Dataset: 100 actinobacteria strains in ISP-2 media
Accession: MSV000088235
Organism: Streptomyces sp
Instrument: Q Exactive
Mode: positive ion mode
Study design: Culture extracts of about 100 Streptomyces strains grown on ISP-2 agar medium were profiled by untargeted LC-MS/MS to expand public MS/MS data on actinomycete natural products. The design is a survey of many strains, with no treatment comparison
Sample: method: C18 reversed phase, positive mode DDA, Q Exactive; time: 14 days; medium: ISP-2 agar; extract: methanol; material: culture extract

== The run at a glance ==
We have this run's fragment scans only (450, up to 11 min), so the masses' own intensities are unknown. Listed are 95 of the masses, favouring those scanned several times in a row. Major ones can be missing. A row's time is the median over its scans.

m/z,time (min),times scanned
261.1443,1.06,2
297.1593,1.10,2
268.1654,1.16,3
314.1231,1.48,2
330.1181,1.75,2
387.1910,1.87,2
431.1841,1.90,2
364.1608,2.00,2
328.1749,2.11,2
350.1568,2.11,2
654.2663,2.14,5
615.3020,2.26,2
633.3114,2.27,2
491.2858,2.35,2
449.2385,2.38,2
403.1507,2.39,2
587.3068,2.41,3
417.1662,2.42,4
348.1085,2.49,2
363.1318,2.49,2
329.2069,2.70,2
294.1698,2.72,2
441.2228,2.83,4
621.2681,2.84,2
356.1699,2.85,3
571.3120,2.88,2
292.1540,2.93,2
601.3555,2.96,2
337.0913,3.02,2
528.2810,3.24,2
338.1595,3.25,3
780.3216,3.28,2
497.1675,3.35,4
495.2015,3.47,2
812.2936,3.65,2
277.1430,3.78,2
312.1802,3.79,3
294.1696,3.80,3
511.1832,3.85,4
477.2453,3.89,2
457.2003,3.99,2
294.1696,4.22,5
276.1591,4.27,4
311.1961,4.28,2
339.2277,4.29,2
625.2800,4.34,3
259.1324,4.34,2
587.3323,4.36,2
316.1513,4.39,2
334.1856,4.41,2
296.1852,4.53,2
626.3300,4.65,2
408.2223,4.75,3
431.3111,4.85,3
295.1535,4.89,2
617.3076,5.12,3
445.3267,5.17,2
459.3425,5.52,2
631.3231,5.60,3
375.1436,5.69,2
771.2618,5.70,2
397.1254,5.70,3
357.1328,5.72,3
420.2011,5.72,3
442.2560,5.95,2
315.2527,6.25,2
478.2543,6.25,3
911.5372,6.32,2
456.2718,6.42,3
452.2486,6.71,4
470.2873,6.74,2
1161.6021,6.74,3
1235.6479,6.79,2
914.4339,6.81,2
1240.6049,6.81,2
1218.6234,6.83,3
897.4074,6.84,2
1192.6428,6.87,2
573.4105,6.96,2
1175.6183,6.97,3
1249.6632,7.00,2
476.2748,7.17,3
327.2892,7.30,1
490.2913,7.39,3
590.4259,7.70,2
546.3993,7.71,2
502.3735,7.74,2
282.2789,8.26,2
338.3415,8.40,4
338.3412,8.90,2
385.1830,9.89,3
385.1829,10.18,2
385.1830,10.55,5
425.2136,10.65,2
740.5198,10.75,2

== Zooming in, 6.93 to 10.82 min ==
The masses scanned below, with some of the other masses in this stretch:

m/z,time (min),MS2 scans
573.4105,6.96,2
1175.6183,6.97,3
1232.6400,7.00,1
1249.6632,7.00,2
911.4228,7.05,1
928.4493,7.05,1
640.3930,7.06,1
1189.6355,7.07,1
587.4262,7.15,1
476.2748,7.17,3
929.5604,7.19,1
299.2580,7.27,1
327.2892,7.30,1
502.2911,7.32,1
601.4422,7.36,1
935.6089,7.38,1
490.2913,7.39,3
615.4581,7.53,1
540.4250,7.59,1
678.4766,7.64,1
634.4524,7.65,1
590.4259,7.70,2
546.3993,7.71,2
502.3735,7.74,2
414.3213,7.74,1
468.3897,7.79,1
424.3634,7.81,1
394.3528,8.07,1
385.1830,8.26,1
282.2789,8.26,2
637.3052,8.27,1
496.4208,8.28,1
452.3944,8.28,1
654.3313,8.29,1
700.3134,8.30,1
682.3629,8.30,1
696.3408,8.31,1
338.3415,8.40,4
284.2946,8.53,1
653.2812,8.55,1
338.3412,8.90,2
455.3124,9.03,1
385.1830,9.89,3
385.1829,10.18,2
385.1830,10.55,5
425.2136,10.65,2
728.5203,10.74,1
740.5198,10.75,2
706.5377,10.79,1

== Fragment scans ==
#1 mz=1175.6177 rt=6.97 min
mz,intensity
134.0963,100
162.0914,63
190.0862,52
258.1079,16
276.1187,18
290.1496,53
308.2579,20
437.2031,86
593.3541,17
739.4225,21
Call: Low-mass fragments fit 134.0963 C9H12N+. Formula: undetermined. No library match.

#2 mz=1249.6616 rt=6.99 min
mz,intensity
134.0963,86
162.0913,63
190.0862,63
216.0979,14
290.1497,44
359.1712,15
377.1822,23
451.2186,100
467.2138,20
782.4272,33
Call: Ion C57H91N12O19+, likely [M+H]+ of C57H90N12O19; structure open. What was isolated is the M+2 isotope of that ion. Confidence 0.79.

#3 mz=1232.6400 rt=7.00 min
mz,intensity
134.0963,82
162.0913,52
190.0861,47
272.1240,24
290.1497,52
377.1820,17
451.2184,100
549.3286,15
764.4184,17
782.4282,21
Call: Low-mass fragments fit 134.0963 C9H12N+. Formula: undetermined. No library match.

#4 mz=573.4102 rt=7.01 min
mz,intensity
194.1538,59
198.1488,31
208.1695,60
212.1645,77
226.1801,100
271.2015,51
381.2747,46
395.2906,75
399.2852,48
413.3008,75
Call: [M+H]+ of C30H56N2O8; a weak lead is Dudomycin A, CC(C)CCC(O)CC(=O)NCCCCC(NC(=O)CC(CCC(C)C)OC(=O)CC(O)CCC(C)C)C(=O)O or something close to it. Confidence 0.50. Likely class: Carboxylic acids and derivatives.
Candidates for C30H56N2O8 [M+H]+, with the chance of each: Dudomycin A, CC(C)CCC(O)CC(=O)NCCCCC(NC(=O)CC(CCC(C)C)OC(=O)CC(O)CCC(C)C)C(=O)O, p=0.16 | other, p=0.84
Peak assignments: 194.1538 C12H20NO+ | 198.1488 C11H20NO2+ | 208.1695 C13H22NO+ | 212.1645 C12H22NO2+ | 226.1801 C13H24NO2+ | 271.2015 C14H27N2O3+ | 381.2747 C21H37N2O4+ | 395.2906 C22H39N2O4+ | 399.2852 C21H39N2O5+ | 413.3008 C22H41N2O5+

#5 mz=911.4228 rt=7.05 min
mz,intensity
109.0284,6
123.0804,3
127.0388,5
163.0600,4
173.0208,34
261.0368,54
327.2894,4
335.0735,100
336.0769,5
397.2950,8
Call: Best ion formula, uncertain: C38H72O22P+. Confidence 0.68.
Candidates for C38H71O22P [M+H]+, with the chance of each: LPIM2(17:0/0:0), CCCCCCCCCCCCCCCCC(=O)OCC(O)COP(=O)(O)OC1C(OC2OC(CO)C(O)C(O)C2O)C(O)C(O)C(O)C1OC1OC(CO)C(O)C(O)C1O, p=0.44 | other, p=0.56
Peak assignments: 109.0284 C6H5O2+ | 127.0388 C6H7O3+ | 173.0208 C3H10O6P+ | 261.0368 C6H14O9P+ | 335.0735 C9H20O11P+ | 397.2950 C23H41O5+

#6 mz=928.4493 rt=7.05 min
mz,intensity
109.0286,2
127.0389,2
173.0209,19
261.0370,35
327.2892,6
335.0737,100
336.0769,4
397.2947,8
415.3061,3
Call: Best ion formula, uncertain: C38H75NO22P+. Confidence 0.68.
Candidates for C38H71O22P [M+NH4]+, with the chance of each: LPIM2(17:0/0:0), CCCCCCCCCCCCCCCCC(=O)OCC(O)COP(=O)(O)OC1C(OC2OC(CO)C(O)C(O)C2O)C(O)C(O)C(O)C1OC1OC(CO)C(O)C(O)C1O, p=0.48 | other, p=0.52
Peak assignments: 173.0209 C3H10O6P+ | 261.0370 C6H14O9P+ | 327.2892 C20H39O3+ | 335.0737 C9H20O11P+ | 397.2947 C23H41O5+

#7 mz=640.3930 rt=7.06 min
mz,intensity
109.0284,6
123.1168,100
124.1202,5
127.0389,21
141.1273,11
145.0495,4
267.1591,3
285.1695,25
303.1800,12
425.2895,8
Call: Best ion formula, uncertain: C31H54N5O9+. This ion alone may not settle the call. Confidence 0.57.
Peak assignments: 109.0284 C6H5O2+ | 123.1168 C9H15+ | 127.0389 C6H7O3+ | 141.1273 C9H17O+ | 145.0495 C6H9O4+ | 425.2895 C24H41O6+

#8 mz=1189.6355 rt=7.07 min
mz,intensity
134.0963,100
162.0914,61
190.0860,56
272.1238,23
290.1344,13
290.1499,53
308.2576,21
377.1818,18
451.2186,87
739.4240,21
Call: Low-mass fragments fit 134.0963 C9H12N+. Formula: undetermined. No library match.

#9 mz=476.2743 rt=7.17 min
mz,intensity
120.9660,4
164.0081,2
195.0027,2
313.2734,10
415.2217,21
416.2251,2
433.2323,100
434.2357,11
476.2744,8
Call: LPE 16:0, C21H44NO7P, [M+Na]+ (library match). The spectrum gives chain length, not branching or attachment site. Compound class: lysophosphatidylethanolamine.
Peak assignments: 164.0081 C2H8NNaO4P+ | 195.0027 C3H9NaO6P+ | 313.2734 C19H37O3+ | 415.2217 C19H37NaO6P+ (C2H7NO lost) | 433.2323 C19H39NaO7P+ (C2H5N lost) | 476.2744 precursor

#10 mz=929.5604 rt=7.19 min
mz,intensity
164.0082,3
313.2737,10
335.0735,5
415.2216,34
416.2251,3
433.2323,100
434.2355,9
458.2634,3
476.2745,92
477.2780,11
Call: Comes out with scan 9, and the two masses fit one molecule, C21H44NO7P, as [M+Na]+ there and [2M+Na]+ here. The ion is then C42H88N2NaO14P2+.

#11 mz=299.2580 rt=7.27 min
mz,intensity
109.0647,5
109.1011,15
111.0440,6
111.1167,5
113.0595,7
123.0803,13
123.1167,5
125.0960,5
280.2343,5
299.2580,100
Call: Ion C18H35O3+, likely [M+H]+ of C18H34O3; structure open. Confidence 0.85.
Candidates for C18H34O3 [M+H]+, with the chance of each: methyl 2-tetradecyloxirane-2-carboxylate, CCCCCCCCCCCCCCC1(C(=O)OC)CO1, p=0.36 | other, p=0.64
Peak assignments: 109.0647 C7H9O+ | 109.1011 C8H13+ | 111.0440 C6H7O2+ | 111.1167 C8H15+ | 113.0595 C6H9O2+ | 123.0803 C8H11O+ | 123.1167 C9H15+ | 125.0960 C8H13O+ | 299.2580 precursor

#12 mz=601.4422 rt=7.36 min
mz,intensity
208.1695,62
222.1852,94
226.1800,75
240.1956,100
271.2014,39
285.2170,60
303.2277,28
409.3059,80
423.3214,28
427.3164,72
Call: Best ion formula, uncertain: C32H61N2O8+. Confidence 0.50.
Peak assignments: 208.1695 C13H22NO+ | 222.1852 C14H24NO+ | 226.1800 C13H24NO2+ | 240.1956 C14H26NO2+ | 271.2014 C14H27N2O3+ | 285.2170 C15H29N2O3+ | 303.2277 C15H31N2O4+ | 409.3059 C23H41N2O4+ | 423.3214 C24H43N2O4+ | 427.3164 C23H43N2O5+

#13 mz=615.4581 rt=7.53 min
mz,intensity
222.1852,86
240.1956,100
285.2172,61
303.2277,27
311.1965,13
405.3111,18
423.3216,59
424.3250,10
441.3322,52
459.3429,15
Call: [M+H]+ of C33H62N2O8; a weak lead is Dudomycin D, CCC(C)CCC(O)CC(=O)NCCCCC(NC(=O)CC(CCC(C)CC)OC(=O)CC(O)CCC(C)CC)C(=O)O or something close to it. Confidence 0.52. Likely class: Carboxylic acids and derivatives.
Candidates for C33H62N2O8 [M+H]+, with the chance of each: Dudomycin D, CCC(C)CCC(O)CC(=O)NCCCCC(NC(=O)CC(CCC(C)CC)OC(=O)CC(O)CCC(C)CC)C(=O)O, p=0.29 | other, p=0.71
Peak assignments: 222.1852 C14H24NO+ | 240.1956 C14H26NO2+ | 285.2172 C15H29N2O3+ | 303.2277 C15H31N2O4+ | 311.1965 C16H27N2O4+ | 423.3216 C24H43N2O4+ | 441.3322 C24H45N2O5+ | 459.3429 C24H47N2O6+

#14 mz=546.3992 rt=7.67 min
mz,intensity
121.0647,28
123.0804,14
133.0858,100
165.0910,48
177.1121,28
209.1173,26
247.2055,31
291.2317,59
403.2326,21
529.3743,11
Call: [M+NH4]+ of C29H52O8; a weak lead is CCCCCCCCCc1ccc(OCCOCCOCCOCCOCCOCCOCCO)cc1 or something close to it. Confidence 0.51.
Candidates for C29H52O8 [M+NH4]+, with the chance of each: CCCCCCCCCc1ccc(OCCOCCOCCOCCOCCOCCOCCO)cc1, p=0.21 | CCCCCCC(C)(C)c1ccc(OCCOCCOCCOCCOCCOCCOCCO)cc1, p=0.17 | other, p=0.62
Peak assignments: 121.0647 C8H9O+ | 123.0804 C8H11O+ | 165.0910 C10H13O2+ | 209.1173 C12H17O3+ | 247.2055 C17H27O+ | 291.2317 C19H31O2+ | 403.2326 C20H35O8+ | 529.3743 C29H53O8+ (NH3 lost)

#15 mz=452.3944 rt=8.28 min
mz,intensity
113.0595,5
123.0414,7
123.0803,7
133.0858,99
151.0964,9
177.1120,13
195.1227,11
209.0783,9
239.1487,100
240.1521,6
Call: Ion C24H54NO6+, likely [M+NH4]+ of C24H50O6; structure open. Confidence 0.74. Likely class: Organooxygen compounds.
Peak assignments: 113.0595 C6H9O2+ | 123.0803 C8H11O+ | 151.0964 C6H15O4+ | 195.1227 C8H19O5+ | 239.1487 C10H23O6+

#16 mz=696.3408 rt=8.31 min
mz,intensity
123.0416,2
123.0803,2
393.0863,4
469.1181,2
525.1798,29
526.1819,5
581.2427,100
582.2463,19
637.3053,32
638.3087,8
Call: Candidate ion formulas, none certain: C29H55NNaO16+ 0.11. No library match.

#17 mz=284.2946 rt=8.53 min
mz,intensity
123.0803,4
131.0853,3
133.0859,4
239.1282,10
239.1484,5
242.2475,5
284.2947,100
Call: Best ion formula, uncertain: C18H38NO+.

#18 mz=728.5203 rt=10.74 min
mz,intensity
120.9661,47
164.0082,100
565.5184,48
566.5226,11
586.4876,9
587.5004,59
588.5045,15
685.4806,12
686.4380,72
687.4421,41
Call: A weak lead: PE 33:0, C38H76NO8P, [M+Na]+. Confidence 0.58.
Peak assignments: 164.0082 C2H8NNaO4P+ | 587.5004 C36H68NaO4+ | 685.4806 C36H71NaO8P+ (C2H5N lost)

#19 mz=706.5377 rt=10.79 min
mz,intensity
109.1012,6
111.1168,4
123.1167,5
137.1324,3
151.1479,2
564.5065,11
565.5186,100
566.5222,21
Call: Comes out with scan 18, and together they fit one molecule, C38H76NO8P, as [M+Na]+ there and [M+H]+ here. Lipid: PE 33:0 (C38H76NO8P, [M+H]+). Only the total of carbons and double bonds is known.
Peak assignments: 109.1012 C8H13+ | 111.1168 C8H15+ | 123.1167 C9H15+ | 565.5186 C36H69O4+

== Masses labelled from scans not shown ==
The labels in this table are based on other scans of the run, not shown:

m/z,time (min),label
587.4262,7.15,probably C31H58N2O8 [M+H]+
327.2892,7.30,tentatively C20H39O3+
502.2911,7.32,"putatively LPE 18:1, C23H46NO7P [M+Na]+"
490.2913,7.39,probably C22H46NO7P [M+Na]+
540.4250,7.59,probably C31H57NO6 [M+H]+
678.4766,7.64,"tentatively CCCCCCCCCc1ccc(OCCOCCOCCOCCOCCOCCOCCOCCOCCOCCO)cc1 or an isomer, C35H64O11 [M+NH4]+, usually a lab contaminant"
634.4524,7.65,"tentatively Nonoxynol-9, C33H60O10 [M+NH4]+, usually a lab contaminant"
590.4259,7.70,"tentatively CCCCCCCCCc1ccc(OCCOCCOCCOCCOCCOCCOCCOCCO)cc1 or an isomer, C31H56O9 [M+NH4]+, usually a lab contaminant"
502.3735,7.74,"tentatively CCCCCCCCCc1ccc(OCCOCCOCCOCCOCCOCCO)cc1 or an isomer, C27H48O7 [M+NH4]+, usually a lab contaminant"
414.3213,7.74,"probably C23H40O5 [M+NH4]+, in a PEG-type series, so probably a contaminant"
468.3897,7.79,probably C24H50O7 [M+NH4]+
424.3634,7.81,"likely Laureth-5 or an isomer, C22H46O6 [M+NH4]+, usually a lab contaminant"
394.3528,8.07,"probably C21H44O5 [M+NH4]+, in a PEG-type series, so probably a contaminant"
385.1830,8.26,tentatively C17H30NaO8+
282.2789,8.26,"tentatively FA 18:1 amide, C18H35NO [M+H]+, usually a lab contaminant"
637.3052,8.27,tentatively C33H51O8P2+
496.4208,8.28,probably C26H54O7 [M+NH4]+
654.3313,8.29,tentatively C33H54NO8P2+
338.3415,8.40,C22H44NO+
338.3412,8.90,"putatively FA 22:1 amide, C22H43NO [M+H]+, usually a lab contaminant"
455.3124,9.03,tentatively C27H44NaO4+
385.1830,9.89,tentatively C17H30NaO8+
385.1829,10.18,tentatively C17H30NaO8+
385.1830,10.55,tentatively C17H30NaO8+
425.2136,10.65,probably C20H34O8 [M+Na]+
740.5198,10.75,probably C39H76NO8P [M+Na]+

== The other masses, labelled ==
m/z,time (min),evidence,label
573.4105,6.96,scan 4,"tentatively Dudomycin A or an isomer, C30H56N2O8 [M+H]+"
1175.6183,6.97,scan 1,unlabelled
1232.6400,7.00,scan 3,unlabelled
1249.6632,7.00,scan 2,perhaps an isotope peak of C57H91N12O19+
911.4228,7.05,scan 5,tentatively C38H72O22P+
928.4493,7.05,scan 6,tentatively C38H75NO22P+
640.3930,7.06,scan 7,tentatively C31H54N5O9+
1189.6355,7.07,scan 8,unlabelled
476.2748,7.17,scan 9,"putatively LPE 16:0, C21H44NO7P [M+Na]+"
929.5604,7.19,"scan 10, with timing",probably [2M+Na]+ of the molecule that gives 476.2748 (putatively LPE 16:0)
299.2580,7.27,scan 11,probably C18H34O3 [M+H]+
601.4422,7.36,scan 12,tentatively C32H61N2O8+
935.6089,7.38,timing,probably [2M+H]+ of the molecule that gives 490.2913 (C22H46NO7P)
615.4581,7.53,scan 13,"tentatively Dudomycin D or an isomer, C33H62N2O8 [M+H]+"
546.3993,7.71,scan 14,"tentatively CCCCCCCCCc1ccc(OCCOCCOCCOCCOCCOCCOCCO)cc1 or an isomer, C29H52O8 [M+NH4]+, usually a lab contaminant"
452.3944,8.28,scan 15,probably C24H50O6 [M+NH4]+
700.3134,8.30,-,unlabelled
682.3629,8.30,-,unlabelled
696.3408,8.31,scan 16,unlabelled
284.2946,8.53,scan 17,tentatively C18H38NO+
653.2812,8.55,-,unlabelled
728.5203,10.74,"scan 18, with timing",probably [M+Na]+ of the molecule that gives 706.5377 (PE 33:0)
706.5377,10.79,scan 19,"PE 33:0, C38H76NO8P [M+H]+"

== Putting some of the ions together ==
- At 7.17 min, 2 masses probably come from one molecule, putatively LPE 16:0 (C21H44NO7P): 476.2748 [M+Na]+ and 929.5604 [2M+Na]+.
- At 7.39 min, 2 masses probably come from one molecule, C22H46NO7P: 490.2913 [M+Na]+ and 935.6089 [2M+H]+.
- At 10.79 min, 2 masses probably come from one molecule, PE 33:0 (C38H76NO8P): 706.5377 [M+H]+ and 728.5203 [M+Na]+.